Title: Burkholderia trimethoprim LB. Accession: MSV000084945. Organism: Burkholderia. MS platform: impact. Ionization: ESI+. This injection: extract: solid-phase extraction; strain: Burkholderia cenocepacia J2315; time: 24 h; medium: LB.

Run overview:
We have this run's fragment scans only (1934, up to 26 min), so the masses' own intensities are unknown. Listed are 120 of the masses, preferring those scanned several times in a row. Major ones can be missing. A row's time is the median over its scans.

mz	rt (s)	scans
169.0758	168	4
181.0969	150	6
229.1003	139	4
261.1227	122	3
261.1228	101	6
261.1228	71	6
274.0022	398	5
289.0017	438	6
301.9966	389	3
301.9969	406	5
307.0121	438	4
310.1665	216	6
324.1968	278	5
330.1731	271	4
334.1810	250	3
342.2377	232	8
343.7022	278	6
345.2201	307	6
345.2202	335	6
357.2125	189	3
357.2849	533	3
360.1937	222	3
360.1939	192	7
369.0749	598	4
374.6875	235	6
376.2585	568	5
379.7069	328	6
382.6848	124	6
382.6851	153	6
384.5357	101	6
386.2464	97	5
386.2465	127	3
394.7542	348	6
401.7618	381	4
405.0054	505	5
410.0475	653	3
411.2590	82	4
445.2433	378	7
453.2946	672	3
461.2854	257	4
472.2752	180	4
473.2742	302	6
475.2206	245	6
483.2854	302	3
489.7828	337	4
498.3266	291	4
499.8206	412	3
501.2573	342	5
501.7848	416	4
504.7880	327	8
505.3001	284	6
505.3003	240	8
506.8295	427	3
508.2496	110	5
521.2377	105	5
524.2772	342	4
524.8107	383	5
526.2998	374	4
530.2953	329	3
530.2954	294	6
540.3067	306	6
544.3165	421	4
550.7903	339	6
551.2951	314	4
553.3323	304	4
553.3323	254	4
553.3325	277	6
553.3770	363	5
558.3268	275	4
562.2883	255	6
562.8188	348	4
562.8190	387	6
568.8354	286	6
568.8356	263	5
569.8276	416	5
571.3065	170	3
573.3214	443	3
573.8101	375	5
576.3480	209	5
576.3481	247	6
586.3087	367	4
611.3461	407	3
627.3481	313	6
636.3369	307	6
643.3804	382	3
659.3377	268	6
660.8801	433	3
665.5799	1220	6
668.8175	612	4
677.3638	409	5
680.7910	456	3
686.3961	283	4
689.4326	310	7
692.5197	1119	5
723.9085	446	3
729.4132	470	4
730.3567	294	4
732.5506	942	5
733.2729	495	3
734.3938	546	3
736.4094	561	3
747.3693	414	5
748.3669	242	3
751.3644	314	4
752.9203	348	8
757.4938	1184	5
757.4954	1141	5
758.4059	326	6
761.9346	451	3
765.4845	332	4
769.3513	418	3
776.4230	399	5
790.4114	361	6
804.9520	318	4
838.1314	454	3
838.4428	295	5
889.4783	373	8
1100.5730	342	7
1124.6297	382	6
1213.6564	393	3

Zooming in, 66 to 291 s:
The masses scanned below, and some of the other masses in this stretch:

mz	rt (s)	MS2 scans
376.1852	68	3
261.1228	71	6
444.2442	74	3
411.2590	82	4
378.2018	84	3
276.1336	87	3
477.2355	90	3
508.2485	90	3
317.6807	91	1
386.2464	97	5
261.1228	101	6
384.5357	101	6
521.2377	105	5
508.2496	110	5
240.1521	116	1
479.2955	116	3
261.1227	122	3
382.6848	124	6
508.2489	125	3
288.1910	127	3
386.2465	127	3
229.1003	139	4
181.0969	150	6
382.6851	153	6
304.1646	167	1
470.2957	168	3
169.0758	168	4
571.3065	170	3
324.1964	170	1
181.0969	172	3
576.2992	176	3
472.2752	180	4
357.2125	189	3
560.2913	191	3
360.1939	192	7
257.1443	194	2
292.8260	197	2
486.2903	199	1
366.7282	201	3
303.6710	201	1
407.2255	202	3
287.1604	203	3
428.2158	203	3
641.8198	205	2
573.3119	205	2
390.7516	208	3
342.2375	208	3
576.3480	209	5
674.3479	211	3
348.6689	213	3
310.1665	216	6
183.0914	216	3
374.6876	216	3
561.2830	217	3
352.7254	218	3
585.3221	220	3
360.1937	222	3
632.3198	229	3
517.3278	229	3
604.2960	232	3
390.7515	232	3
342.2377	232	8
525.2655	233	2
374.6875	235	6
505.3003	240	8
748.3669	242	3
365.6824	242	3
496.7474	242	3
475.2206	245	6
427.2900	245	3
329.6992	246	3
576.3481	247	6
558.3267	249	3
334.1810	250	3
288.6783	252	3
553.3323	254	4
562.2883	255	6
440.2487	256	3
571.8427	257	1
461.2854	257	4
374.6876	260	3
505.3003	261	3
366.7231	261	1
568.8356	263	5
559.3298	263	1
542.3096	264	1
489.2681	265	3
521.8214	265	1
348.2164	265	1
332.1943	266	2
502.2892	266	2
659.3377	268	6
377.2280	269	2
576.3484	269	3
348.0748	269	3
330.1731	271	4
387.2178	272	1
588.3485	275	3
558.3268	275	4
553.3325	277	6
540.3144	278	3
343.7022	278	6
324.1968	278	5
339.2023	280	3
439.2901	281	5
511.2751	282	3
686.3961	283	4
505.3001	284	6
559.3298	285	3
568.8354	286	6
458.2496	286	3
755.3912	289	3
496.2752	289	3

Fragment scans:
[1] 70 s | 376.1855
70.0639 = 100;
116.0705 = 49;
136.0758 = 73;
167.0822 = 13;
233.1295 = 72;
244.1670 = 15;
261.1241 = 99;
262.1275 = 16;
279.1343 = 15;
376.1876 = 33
Ion C19H26N3O5+, likely [M+H]+ of C19H25N3O5; structure open. (p = 0.98).
Candidates for C19H25N3O5 [M+H]+, with the chance of each:
0.46 Pro-Tyr-Pro, O=C(NC(Cc1ccc(O)cc1)C(=O)N1CCCC1C(=O)O)C1CCCN1
0.06 Tyr-Pro-Pro, NC(Cc1ccc(O)cc1)C(=O)N1CCCC1C(=O)N1CCCC1C(=O)O
0.48 something else
Peak formulas, by exact mass:
116.0705: C5H10NO2+
136.0758: C8H10NO+
167.0822: C8H11N2O2+
233.1295: C13H17N2O2+ (C6H9NO3 lost)
261.1241: C14H17N2O3+ (C5H9NO2 lost)
279.1343: C14H19N2O4+ (C5H7NO lost)
376.1876: C19H26N3O5+ (precursor)

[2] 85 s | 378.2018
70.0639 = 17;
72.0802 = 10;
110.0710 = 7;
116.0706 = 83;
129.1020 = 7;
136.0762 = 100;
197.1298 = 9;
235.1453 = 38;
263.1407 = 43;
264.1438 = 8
Ion C19H28N3O5+, likely [M+H]+ of C19H27N3O5; structure open. (p = 0.98).
Candidates for C19H27N3O5 [M+H]+, with the chance of each:
0.27 Val-Tyr-Pro, CC(C)C(N)C(=O)NC(Cc1ccc(O)cc1)C(=O)N1CCCC1C(=O)O
0.20 Tyr-Val-Pro, CC(C)C(NC(=O)C(N)Cc1ccc(O)cc1)C(=O)N1CCCC1C(=O)O
0.53 something else
Peak formulas, by exact mass:
72.0802: C4H10N+
110.0710: C5H8N3+
116.0706: C5H10NO2+
129.1020: C6H13N2O+
136.0762: C8H10NO+

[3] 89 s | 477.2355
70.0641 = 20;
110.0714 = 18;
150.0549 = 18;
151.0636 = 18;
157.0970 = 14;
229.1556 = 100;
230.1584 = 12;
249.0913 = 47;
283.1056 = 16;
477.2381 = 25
Ion C20H37N4O7S+, likely [M+H]+ of C20H36N4O7S; structure open. (p = 0.79).
Peak formulas, by exact mass:
110.0714: C5H8N3+
150.0549: C8H8NO2+
151.0636: C8H9NO2+•
157.0970: C7H13N2O2+
229.1556: C11H21N2O3+
283.1056: C13H17NO6+•
477.2381: C20H37N4O7S+ (precursor)

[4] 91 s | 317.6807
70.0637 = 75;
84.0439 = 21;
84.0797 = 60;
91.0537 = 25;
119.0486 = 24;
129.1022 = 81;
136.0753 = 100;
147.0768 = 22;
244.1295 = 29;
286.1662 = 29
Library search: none. Formula: undetermined. By mass alone: 91.0537 C7H7+, 84.0439 C4H6NO+. Commonly read as 91.0537 (benzyl or tropylium), 84.0439 (glutamate or glutamine fragment), though other structures fit.

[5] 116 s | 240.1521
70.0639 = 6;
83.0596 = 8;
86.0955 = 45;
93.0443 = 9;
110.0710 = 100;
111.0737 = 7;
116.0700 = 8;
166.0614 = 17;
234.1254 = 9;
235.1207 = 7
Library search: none. Formula: undetermined. By mass alone: 110.0710 C5H8N3+, 93.0443 C5H5N2+. Commonly read as 110.0710 (histidine immonium), though other structures fit.

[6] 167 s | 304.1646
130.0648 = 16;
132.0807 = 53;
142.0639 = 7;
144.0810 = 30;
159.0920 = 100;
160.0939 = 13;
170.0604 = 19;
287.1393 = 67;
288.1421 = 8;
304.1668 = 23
[M+H]+ of C16H21N3O3; probably tryptophylvaline, CC(C)C(NC(=O)C(N)Cc1c[nH]c2ccccc12)C(=O)O or a near isomer. (p = 0.74).
Peak formulas, by exact mass:
130.0648: C9H8N+ (C7H14N2O3 lost)
132.0807: C9H10N+ (C7H12N2O3 lost)
144.0810: C10H10N+ (C6H12N2O3 lost)
159.0920: C10H11N2+ (C6H11NO3 lost)
170.0604: C11H8NO+ (C5H14N2O2 lost)
287.1393: C16H19N2O3+ (NH3 lost)
304.1668: C16H22N3O3+ (precursor)

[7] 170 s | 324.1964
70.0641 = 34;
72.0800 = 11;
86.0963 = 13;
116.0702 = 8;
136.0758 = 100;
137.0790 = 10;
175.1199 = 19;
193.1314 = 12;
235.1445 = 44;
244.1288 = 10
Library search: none. Formula: undetermined. By mass alone: 136.0758 C8H10NO+, 116.0702 C5H10NO2+, 86.0963 C5H12N+. Commonly read as 136.0758 (tyrosine immonium), though other structures fit.

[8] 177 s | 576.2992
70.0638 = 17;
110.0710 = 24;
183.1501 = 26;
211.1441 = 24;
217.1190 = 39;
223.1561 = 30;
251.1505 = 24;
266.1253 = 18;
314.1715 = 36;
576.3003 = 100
Ion formula probably C23H42N7O10+. This spectrum alone may not be enough to confirm it. (p = 0.74).
Peak formulas, by exact mass:
110.0710: C5H8N3+
183.1501: C10H19N2O+
211.1441: C11H19N2O2+
223.1561: C11H19N4O+
251.1505: C12H19N4O2+
266.1253: C11H16N5O3+
576.3003: C23H42N7O10+ (precursor)

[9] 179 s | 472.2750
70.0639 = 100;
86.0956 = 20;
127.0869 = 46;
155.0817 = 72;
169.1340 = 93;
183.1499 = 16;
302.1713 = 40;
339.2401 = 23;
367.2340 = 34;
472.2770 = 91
Ion C21H38N5O7+, likely [M+H]+ of C21H37N5O7; structure open. (p = 0.98).
Candidates for C21H37N5O7 [M+H]+, with the chance of each:
0.08 CC(C)CC(N)C(=O)NCC(=O)N1CCCC1C(=O)NC(C(=O)NC(CO)C(=O)O)C(C)C (in silico)
0.05 CCC(C)C(N)C(=O)NCC(=O)N1CCCC1C(=O)NC(C(=O)NC(CO)C(=O)O)C(C)C (in silico)
0.87 something else
Peak formulas, by exact mass:
86.0956: C5H12N+
127.0869: C6H11N2O+
155.0817: C7H11N2O2+
169.1340: C9H17N2O+
183.1499: C10H19N2O+
302.1713: C13H24N3O5+ (C8H14N2O2 lost)
339.2401: C17H31N4O3+ (C4H7NO4 lost)
367.2340: C18H31N4O4+ (C3H7NO3 lost)
472.2770: C21H38N5O7+ (precursor)

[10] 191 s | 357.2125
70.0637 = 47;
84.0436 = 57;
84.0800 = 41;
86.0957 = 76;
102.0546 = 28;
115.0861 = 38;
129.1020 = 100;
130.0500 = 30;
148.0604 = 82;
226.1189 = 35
Ion C16H29N4O5+, likely [M+H]+ of C16H28N4O5; structure open. (p = 0.85).
Peak formulas, by exact mass:
84.0436: C4H6NO+
84.0800: C5H10N+
86.0957: C5H12N+
102.0546: C4H8NO2+
115.0861: C5H11N2O+
129.1020: C6H13N2O+
130.0500: C5H8NO3+
148.0604: C5H10NO4+
226.1189: C10H16N3O3+ (C6H13NO2 lost)

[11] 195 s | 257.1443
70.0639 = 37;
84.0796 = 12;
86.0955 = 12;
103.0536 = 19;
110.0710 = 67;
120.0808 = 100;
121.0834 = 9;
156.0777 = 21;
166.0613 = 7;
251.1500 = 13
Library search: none. Formula: undetermined. By mass alone: 120.0808 C8H10N+, 110.0710 C5H8N3+. Commonly read as 120.0808 (phenylalanine immonium), 110.0710 (histidine immonium), though other structures fit.

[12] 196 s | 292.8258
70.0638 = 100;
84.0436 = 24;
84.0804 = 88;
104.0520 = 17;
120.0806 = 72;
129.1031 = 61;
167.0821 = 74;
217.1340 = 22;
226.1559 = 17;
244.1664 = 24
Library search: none. Formula: undetermined. By mass alone: 84.0804 C5H10N+. Commonly read as 84.0804 (lysine or pipecolate immonium), though other structures fit.

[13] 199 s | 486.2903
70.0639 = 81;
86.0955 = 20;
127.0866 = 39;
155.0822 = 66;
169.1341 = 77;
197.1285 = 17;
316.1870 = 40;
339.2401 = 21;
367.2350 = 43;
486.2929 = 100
Ion C22H40N5O7+, likely [M+H]+ of C22H39N5O7; structure open. (p = 0.99).
Peak formulas, by exact mass:
86.0955: C5H12N+
127.0866: C6H11N2O+
155.0822: C7H11N2O2+
169.1341: C9H17N2O+
197.1285: C10H17N2O2+
316.1870: C14H26N3O5+ (C8H14N2O2 lost)
339.2401: C17H31N4O3+ (C5H9NO4 lost)
367.2350: C18H31N4O4+ (C4H9NO3 lost)
486.2929: C22H40N5O7+ (precursor)

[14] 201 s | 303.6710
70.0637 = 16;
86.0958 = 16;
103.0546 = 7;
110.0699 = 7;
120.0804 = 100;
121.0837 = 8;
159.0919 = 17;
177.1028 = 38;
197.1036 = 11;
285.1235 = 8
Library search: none. Formula: undetermined. By mass alone: 103.0546 C8H7+, 86.0958 C5H12N+. Commonly read as 86.0958 (leucine or isoleucine immonium), though other structures fit.

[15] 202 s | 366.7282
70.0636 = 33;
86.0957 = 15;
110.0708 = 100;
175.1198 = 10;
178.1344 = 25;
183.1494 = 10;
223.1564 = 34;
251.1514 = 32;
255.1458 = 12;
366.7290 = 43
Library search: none. Formula: undetermined. By mass alone: 110.0708 C5H8N3+. Commonly read as 110.0708 (histidine immonium), though other structures fit.

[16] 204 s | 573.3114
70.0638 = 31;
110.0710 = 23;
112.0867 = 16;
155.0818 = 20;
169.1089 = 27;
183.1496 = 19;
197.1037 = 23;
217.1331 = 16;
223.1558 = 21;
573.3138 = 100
Composition C27H41N8O6+; not identified further. (p = 0.99).
Peak formulas, by exact mass:
110.0710: C5H8N3+
112.0867: C5H10N3+
155.0818: C7H11N2O2+
169.1089: C7H13N4O+
183.1496: C10H19N2O+
197.1037: C8H13N4O2+
217.1331: C13H17N2O+
223.1558: C11H19N4O+
573.3138: C27H41N8O6+ (precursor)

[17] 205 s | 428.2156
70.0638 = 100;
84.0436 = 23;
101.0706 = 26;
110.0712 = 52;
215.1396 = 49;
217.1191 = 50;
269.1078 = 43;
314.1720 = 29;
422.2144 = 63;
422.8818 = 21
Ion formula probably C23H30N3O5+. May be an in-source fragment. (p = 0.88).
Peak formulas, by exact mass:
84.0436: C4H6NO+
101.0706: C4H9N2O+
110.0712: C5H8N3+
215.1396: C10H19N2O3+
217.1191: C9H17N2O4+
314.1720: C14H24N3O5+ (C9H6 lost)

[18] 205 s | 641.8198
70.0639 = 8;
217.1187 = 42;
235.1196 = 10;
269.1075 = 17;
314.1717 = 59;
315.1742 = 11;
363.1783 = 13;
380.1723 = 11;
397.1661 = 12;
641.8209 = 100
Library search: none. Formula: undetermined.

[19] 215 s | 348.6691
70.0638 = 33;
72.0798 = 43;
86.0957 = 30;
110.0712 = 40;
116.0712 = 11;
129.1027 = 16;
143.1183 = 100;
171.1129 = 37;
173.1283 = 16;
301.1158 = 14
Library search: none. Formula: undetermined. By mass alone: 143.1183 C7H15N2O+, 129.1027 C6H13N2O+, 116.0712 C5H10NO2+, 110.0712 C5H8N3+. Commonly read as 110.0712 (histidine immonium), though other structures fit.

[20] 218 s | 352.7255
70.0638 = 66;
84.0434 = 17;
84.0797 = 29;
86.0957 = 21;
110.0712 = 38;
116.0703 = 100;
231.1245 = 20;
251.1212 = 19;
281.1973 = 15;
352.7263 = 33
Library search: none. Formula: undetermined. By mass alone: 116.0703 C5H10NO2+, 110.0712 C5H8N3+. Commonly read as 110.0712 (histidine immonium), though other structures fit.

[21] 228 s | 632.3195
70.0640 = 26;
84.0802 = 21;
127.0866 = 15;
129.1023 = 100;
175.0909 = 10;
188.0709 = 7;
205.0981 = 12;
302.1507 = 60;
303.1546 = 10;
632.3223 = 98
[M+H]+ of C30H45N7O6S; probably CSCCC(NC(=O)C(C)N)C(=O)NC(CCCCN)C(=O)N1CCCC1C(=O)NC(Cc1c[nH]c2ccccc12)C(=O)O or a near isomer. (p = 0.70). Class: Polypeptides.
Peak formulas, by exact mass:
84.0802: C5H10N+
127.0866: C6H11N2O+
129.1023: C6H13N2O+
175.0909: C7H15N2OS+
205.0981: C11H13N2O2+
302.1507: C16H20N3O3+
632.3223: C30H46N7O6S+ (precursor)

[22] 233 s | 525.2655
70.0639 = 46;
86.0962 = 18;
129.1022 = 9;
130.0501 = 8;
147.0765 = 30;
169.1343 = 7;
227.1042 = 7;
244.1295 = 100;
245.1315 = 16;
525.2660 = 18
Ion C23H37N6O8+, likely [M+H]+ of C23H36N6O8; structure open. (p = 0.90). Class: Polypeptides.
Candidates for C23H36N6O8 [M+H]+, with the chance of each:
0.09 CC(C)CC(NC(=O)CNC(=O)C1CCC(=O)N1)C(=O)N1CCCC1C(=O)NC(CCC(N)=O)C(=O)O (in silico)
0.04 CCC(C)C(NC(=O)CNC(=O)C1CCC(=O)N1)C(=O)N1CCCC1C(=O)NC(CCC(N)=O)C(=O)O (in silico)
0.87 something else
Peak formulas, by exact mass:
86.0962: C5H12N+
129.1022: C6H13N2O+
130.0501: C5H8NO3+
147.0765: C5H11N2O3+
169.1343: C9H17N2O+
227.1042: C11H11N6+
244.1295: C10H18N3O4+
525.2660: C23H37N6O8+ (precursor)

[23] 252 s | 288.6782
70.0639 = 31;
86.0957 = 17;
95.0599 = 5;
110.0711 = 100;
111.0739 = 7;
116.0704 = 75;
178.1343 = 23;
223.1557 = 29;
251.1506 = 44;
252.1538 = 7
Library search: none. Formula: undetermined.

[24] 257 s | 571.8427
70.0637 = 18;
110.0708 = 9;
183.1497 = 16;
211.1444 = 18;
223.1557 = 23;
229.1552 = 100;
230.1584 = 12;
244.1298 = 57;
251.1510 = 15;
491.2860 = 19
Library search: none. Formula: undetermined. By mass alone: 110.0708 C5H8N3+.

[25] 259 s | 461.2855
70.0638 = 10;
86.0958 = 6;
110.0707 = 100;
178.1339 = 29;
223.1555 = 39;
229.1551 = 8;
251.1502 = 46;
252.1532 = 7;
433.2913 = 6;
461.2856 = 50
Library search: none. Formula: undetermined. By mass alone: 110.0707 C5H8N3+, 86.0958 C5H12N+. Commonly read as 110.0707 (histidine immonium), though other structures fit.

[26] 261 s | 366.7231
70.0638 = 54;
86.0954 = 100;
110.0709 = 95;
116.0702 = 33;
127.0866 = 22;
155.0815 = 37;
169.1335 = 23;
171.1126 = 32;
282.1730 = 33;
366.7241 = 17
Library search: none. Formula: undetermined. By mass alone: 155.0815 C7H11N2O2+, 127.0866 C6H11N2O+, 116.0702 C5H10NO2+, 110.0709 C5H8N3+. Commonly read as 110.0709 (histidine immonium), though other structures fit.

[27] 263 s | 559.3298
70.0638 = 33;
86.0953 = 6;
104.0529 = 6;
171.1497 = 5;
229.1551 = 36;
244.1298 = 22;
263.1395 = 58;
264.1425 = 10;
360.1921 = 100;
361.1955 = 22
Tentatively CC(C)C(N)C(=O)NC(C(=O)N1CCCC1C(=O)N1CCCC1C(=O)NC(Cc1ccccc1)C(=O)O)C(C)C or a related isomer (C29H43N5O6, [M+H]+). (p = 0.70) Class: Polypeptides. What was isolated is the M+1 isotope of that ion.

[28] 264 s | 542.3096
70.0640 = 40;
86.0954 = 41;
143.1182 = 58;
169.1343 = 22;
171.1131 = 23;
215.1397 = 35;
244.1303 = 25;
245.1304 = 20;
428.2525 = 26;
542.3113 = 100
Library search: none. Formula: undetermined. By mass alone: 171.1131 C8H15N2O2+, 143.1182 C7H15N2O+.

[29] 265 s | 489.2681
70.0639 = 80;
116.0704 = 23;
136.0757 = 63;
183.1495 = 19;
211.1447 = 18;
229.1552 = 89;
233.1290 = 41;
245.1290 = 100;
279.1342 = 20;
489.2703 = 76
Tentatively CC(C)CC(N)C(=O)N1CCCC1C(=O)NC(Cc1ccc(O)cc1)C(=O)N1CCCC1C(=O)O or a related isomer (C25H36N4O6, [M+H]+). (p = 0.52). Class: Polypeptides.
Candidates for C25H36N4O6 [M+H]+, with the chance of each:
0.11 CC(C)CC(N)C(=O)N1CCCC1C(=O)NC(Cc1ccc(O)cc1)C(=O)N1CCCC1C(=O)O
0.89 something else
Peak formulas, by exact mass:
116.0704: C5H10NO2+
136.0757: C8H10NO+
183.1495: C10H19N2O+
211.1447: C11H19N2O2+
229.1552: C11H21N2O3+
233.1290: C13H17N2O2+
245.1290: C14H17N2O2+
279.1342: C14H19N2O4+
489.2703: C25H37N4O6+ (precursor)

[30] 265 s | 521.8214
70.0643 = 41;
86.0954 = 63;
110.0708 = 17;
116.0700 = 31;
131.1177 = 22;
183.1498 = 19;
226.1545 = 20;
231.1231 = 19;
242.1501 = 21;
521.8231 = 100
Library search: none. Formula: undetermined. By mass alone: 131.1177 C6H15N2O+, 116.0700 C5H10NO2+, 110.0708 C5H8N3+. Commonly read as 110.0708 (histidine immonium), though other structures fit.

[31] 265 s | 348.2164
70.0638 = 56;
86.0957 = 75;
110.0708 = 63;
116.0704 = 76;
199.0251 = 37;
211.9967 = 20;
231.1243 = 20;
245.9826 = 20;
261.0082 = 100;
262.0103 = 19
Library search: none. Formula: undetermined. By mass alone: 116.0704 C5H10NO2+, 110.0708 C5H8N3+. Commonly read as 110.0708 (histidine immonium), though other structures fit.

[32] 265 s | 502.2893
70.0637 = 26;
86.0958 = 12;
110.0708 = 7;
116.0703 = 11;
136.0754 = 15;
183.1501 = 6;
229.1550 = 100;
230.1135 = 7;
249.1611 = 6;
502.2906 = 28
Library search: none. Formula: undetermined. By mass alone: 136.0754 C8H10NO+, 116.0703 C5H10NO2+, 110.0708 C5H8N3+, 86.0958 C5H12N+.

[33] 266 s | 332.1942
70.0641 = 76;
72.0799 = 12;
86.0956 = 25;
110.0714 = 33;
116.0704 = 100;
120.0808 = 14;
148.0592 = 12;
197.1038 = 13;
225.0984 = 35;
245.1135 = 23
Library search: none. Formula: undetermined. By mass alone: 120.0808 C8H10N+, 116.0704 C5H10NO2+, 110.0714 C5H8N3+. Commonly read as 110.0714 (histidine immonium), though other structures fit.

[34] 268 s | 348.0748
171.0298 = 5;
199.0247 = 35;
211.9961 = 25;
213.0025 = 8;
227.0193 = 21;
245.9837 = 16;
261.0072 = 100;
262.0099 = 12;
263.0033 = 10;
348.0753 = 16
Ion formula probably C14H22NO3S3+. (p = 0.87).
Peak formulas, by exact mass:
171.0298: C8H11S2+ (C6H11NO3S lost)
199.0247: C9H11OS2+ (C5H11NO2S lost)
211.9961: C9H8O2S2+•
227.0193: C10H11O2S2+ (C4H11NOS lost)
245.9837: C9H10O2S3+•
261.0072: C10H13O2S3+ (C4H9NO lost)
348.0753: C14H22NO3S3+ (precursor)

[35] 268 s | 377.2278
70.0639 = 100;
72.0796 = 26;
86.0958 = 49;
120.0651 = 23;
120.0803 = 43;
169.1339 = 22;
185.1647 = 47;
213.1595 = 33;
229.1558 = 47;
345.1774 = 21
Ion formula probably C17H33N2O7+. This spectrum alone may not be enough to confirm it. (p = 0.61).
Peak formulas, by exact mass:
86.0958: C5H12N+
120.0651: C4H10NO3+
120.0803: C8H10N+
169.1339: C9H17N2O+
185.1647: C10H21N2O+ (C7H12O6 lost)
213.1595: C11H21N2O2+ (C6H12O5 lost)
345.1774: C16H27NO7+•

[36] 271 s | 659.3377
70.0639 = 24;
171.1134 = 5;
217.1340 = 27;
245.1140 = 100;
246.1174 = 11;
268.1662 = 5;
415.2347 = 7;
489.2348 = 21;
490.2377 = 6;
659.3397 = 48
[M+H]+ of C32H46N6O9; probably CC(NC(=O)C(N)C(C)C)C(=O)N1CCCC1C(=O)NC(Cc1ccccc1)C(=O)N1CCCC1C(=O)NC(CCC(=O)O)C(=O)O or a near isomer. (p = 0.79). Class: Carboxylic acids and derivatives.
Peak formulas, by exact mass:
171.1134: C8H15N2O2+
217.1340: C13H17N2O+
268.1662: C13H22N3O3+
415.2347: C22H31N4O4+
489.2348: C24H33N4O7+ (C8H14N2O2 lost)
659.3397: C32H47N6O9+ (precursor)

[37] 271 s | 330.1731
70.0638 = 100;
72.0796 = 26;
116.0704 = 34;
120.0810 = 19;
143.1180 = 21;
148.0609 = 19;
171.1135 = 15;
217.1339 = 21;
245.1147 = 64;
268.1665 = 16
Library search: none. Formula: undetermined. By mass alone: 143.1180 C7H15N2O+, 120.0810 C8H10N+, 116.0704 C5H10NO2+. Commonly read as 120.0810 (phenylalanine immonium), though other structures fit.

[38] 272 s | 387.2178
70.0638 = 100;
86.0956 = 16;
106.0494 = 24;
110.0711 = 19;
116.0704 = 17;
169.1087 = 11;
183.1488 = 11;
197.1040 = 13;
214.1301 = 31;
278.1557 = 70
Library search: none. Formula: undetermined. By mass alone: 169.1087 C7H13N4O+, 116.0704 C5H10NO2+, 110.0711 C5H8N3+, 106.0494 C3H8NO3+. Commonly read as 110.0711 (histidine immonium), though other structures fit.

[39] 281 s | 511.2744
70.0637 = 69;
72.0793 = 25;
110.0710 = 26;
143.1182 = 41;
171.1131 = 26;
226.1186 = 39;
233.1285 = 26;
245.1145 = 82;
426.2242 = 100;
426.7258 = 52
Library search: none. Formula: undetermined. By mass alone: 171.1131 C8H15N2O2+, 143.1182 C7H15N2O+, 110.0710 C5H8N3+. Commonly read as 110.0710 (histidine immonium), though other structures fit.

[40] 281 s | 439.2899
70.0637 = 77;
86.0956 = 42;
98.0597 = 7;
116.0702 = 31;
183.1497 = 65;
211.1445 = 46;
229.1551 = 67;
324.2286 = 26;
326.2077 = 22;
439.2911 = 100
Ion C22H39N4O5+, likely [M+H]+ of C22H38N4O5; structure open. (p = 0.96).
Candidates for C22H38N4O5 [M+H]+, with the chance of each:
0.04 CC(C)CC(N)C(=O)N1CCCC1C(=O)N1CCCC1C(=O)NC(CC(C)C)C(=O)O
0.04 CCC(C)C(NC(=O)C1CCCN1C(=O)C1CCCN1C(=O)C(N)CC(C)C)C(=O)O (in silico)
0.03 CCC(C)C(N)C(=O)N1CCCC1C(=O)N1CCCC1C(=O)NC(C(=O)O)C(C)CC (in silico)
0.03 CCC(C)C(N)C(=O)N1CCCC1C(=O)N1CCCC1C(=O)NC(CC(C)C)C(=O)O (in silico)
0.86 something else
Peak formulas, by exact mass:
86.0956: C5H12N+
98.0597: C5H8NO+
116.0702: C5H10NO2+
183.1497: C10H19N2O+
211.1445: C11H19N2O2+
229.1551: C11H21N2O3+
324.2286: C17H30N3O3+ (C5H9NO2 lost)
326.2077: C16H28N3O4+ (C6H11NO lost)
439.2911: C22H39N4O5+ (precursor)

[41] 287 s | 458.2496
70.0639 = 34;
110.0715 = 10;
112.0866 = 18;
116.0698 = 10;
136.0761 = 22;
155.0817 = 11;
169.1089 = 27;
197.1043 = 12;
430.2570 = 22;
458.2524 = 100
Ion C22H32N7O4+, likely [M+H]+ of C22H31N7O4; structure open. (p = 0.92).
Candidates for C22H31N7O4 [M+H]+, with the chance of each:
0.07 N=C(N)NCCCC1NC(=O)C(Cc2ccccc2)NC(=O)C2CCCN2C(=O)CNC1=O (in silico)
0.03 N=C(N)NCCCC1NC(=O)CNC(=O)C(Cc2ccccc2)NC(=O)C2CCCN2C1=O (in silico)
0.90 something else
Peak formulas, by exact mass:
110.0715: C5H8N3+
112.0866: C5H10N3+
116.0698: C5H10NO2+
136.0761: C8H10NO+
155.0817: C7H11N2O2+
169.1089: C7H13N4O+
430.2570: C21H32N7O3+ (CO lost)
458.2524: C22H32N7O4+ (precursor)

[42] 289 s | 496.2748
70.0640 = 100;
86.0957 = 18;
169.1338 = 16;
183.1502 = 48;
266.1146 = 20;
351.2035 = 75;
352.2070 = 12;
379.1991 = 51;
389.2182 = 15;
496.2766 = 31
Ion C23H38N5O7+, likely [M+H]+ of C23H37N5O7; structure open. (p = 0.95). Class: Polypeptides.
Candidates for C23H37N5O7 [M+H]+, with the chance of each:
0.07 CCC(C)C(NC(=O)C1CCCN1C(=O)CNC(=O)C1CCC(=O)N1)C(=O)NC(C(=O)O)C(C)C (in silico)
0.04 CC(C)CC(NC(=O)C1CCCN1C(=O)CNC(=O)C1CCC(=O)N1)C(=O)NC(C(=O)O)C(C)C (in silico)
0.89 something else
Peak formulas, by exact mass:
86.0957: C5H12N+
169.1338: C9H17N2O+
183.1502: C10H19N2O+
351.2035: C17H27N4O4+ (C6H11NO3 lost)
389.2182: C20H29N4O4+ (C3H9NO3 lost)
496.2766: C23H38N5O7+ (precursor)

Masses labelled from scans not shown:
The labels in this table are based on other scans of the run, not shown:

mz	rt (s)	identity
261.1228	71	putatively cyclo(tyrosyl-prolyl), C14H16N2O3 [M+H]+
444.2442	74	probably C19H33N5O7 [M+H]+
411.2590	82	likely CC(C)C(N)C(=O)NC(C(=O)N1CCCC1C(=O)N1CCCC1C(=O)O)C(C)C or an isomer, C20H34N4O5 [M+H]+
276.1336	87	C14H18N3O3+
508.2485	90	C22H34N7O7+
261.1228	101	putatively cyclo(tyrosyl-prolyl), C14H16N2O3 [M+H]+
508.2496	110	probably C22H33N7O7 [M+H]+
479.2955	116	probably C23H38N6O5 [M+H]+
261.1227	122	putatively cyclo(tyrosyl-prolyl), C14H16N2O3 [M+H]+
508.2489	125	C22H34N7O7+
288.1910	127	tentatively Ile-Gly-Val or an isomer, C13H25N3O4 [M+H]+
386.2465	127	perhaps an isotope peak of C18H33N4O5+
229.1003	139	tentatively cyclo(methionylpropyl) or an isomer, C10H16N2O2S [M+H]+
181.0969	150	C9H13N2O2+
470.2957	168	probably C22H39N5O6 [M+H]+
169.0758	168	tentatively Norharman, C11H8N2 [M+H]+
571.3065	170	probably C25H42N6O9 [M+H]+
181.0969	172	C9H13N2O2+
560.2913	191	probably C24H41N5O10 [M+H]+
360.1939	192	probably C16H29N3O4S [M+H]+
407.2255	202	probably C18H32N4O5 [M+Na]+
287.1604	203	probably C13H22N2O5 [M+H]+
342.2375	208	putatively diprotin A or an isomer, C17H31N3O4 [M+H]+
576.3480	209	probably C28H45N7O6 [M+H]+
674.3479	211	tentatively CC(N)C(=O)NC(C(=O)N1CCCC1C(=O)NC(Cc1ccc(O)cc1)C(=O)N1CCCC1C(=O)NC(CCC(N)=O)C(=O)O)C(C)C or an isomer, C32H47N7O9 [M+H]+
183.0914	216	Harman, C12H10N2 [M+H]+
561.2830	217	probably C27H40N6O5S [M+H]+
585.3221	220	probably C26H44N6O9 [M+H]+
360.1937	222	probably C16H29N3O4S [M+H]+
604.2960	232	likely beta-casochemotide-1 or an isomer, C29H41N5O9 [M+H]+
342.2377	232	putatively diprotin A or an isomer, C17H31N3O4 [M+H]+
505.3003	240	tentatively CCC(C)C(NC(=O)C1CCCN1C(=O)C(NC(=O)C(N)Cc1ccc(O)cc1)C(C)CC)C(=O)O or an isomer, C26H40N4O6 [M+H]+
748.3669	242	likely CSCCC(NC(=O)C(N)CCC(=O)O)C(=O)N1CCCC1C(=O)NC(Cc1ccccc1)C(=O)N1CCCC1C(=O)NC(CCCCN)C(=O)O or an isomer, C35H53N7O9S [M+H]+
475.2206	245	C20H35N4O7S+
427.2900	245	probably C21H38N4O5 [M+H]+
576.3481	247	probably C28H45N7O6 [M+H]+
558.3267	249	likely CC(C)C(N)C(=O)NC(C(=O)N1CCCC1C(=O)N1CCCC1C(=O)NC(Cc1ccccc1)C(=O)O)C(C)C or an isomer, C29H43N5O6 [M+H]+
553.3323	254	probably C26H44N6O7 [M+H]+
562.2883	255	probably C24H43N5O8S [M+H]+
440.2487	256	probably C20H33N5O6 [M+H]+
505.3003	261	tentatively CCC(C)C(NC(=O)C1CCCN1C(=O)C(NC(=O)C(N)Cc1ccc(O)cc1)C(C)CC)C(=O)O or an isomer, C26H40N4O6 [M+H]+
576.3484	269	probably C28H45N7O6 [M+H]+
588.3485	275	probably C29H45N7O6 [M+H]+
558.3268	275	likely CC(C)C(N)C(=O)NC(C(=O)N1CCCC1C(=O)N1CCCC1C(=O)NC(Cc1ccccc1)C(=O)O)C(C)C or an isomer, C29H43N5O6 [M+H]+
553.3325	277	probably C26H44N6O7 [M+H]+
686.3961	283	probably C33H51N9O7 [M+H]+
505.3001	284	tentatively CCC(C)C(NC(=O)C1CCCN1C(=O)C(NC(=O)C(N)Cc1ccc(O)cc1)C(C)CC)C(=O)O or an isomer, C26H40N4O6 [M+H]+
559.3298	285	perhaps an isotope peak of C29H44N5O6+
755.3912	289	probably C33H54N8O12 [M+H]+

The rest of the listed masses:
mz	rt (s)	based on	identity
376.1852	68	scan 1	probably C19H25N3O5 [M+H]+
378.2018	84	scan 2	probably C19H27N3O5 [M+H]+
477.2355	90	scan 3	probably C20H36N4O7S [M+H]+
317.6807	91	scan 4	no label
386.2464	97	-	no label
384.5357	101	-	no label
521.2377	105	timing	probably [2M+H]+ of the molecule that gives 261.1228 (putatively cyclo(tyrosyl-prolyl))
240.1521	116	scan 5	no label
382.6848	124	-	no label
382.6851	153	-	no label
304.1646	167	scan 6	likely tryptophylvaline or an isomer, C16H21N3O3 [M+H]+
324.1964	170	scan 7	no label
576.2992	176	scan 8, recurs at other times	tentatively C23H42N7O10+ (perhaps background, or a peak's tail)
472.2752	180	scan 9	probably C21H37N5O7 [M+H]+
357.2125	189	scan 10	probably C16H28N4O5 [M+H]+
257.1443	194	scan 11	no label
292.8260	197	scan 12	no label
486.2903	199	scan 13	probably C22H39N5O7 [M+H]+
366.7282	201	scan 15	no label
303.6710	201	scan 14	no label
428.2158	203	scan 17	tentatively C23H30N3O5+
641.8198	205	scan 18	no label
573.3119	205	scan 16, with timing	C27H41N8O6+, though it may just be [2M+H]+ of the molecule that gives 287.1604 (C13H22N2O5)
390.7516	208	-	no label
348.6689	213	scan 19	no label
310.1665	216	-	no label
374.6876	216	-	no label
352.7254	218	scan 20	no label
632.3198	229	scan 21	likely CSCCC(NC(=O)C(C)N)C(=O)NC(CCCCN)C(=O)N1CCCC1C(=O)NC(Cc1c[nH]c2ccccc12)C(=O)O or an isomer, C30H45N7O6S [M+H]+
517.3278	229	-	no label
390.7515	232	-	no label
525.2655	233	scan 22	probably C23H36N6O8 [M+H]+
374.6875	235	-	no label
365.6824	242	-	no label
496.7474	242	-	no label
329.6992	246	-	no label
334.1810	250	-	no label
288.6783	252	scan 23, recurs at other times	no label (perhaps background, or a peak's tail)
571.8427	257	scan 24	no label
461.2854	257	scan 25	no label
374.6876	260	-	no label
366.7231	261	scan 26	no label
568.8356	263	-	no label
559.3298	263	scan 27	perhaps an isotope peak of C29H44N5O6+
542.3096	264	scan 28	no label
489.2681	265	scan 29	tentatively CC(C)CC(N)C(=O)N1CCCC1C(=O)NC(Cc1ccc(O)cc1)C(=O)N1CCCC1C(=O)O or an isomer, C25H36N4O6 [M+H]+
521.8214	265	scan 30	no label
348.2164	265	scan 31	no label
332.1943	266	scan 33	no label
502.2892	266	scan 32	no label
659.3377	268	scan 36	likely CC(NC(=O)C(N)C(C)C)C(=O)N1CCCC1C(=O)NC(Cc1ccccc1)C(=O)N1CCCC1C(=O)NC(CCC(=O)O)C(=O)O or an isomer, C32H46N6O9 [M+H]+
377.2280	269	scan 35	tentatively C17H33N2O7+
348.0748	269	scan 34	tentatively C14H22NO3S3+
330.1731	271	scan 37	no label
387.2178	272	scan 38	no label
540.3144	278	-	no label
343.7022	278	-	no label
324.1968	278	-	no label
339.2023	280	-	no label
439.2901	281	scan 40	probably C22H38N4O5 [M+H]+
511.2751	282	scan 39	no label
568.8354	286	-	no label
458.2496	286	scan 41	probably C22H31N7O4 [M+H]+
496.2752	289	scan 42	probably C23H37N5O7 [M+H]+

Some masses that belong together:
- At 101 s, 2 masses probably come from one molecule, putatively cyclo(tyrosyl-prolyl) (C14H16N2O3): 261.1228 [M+H]+ and 521.2377 [2M+H]+.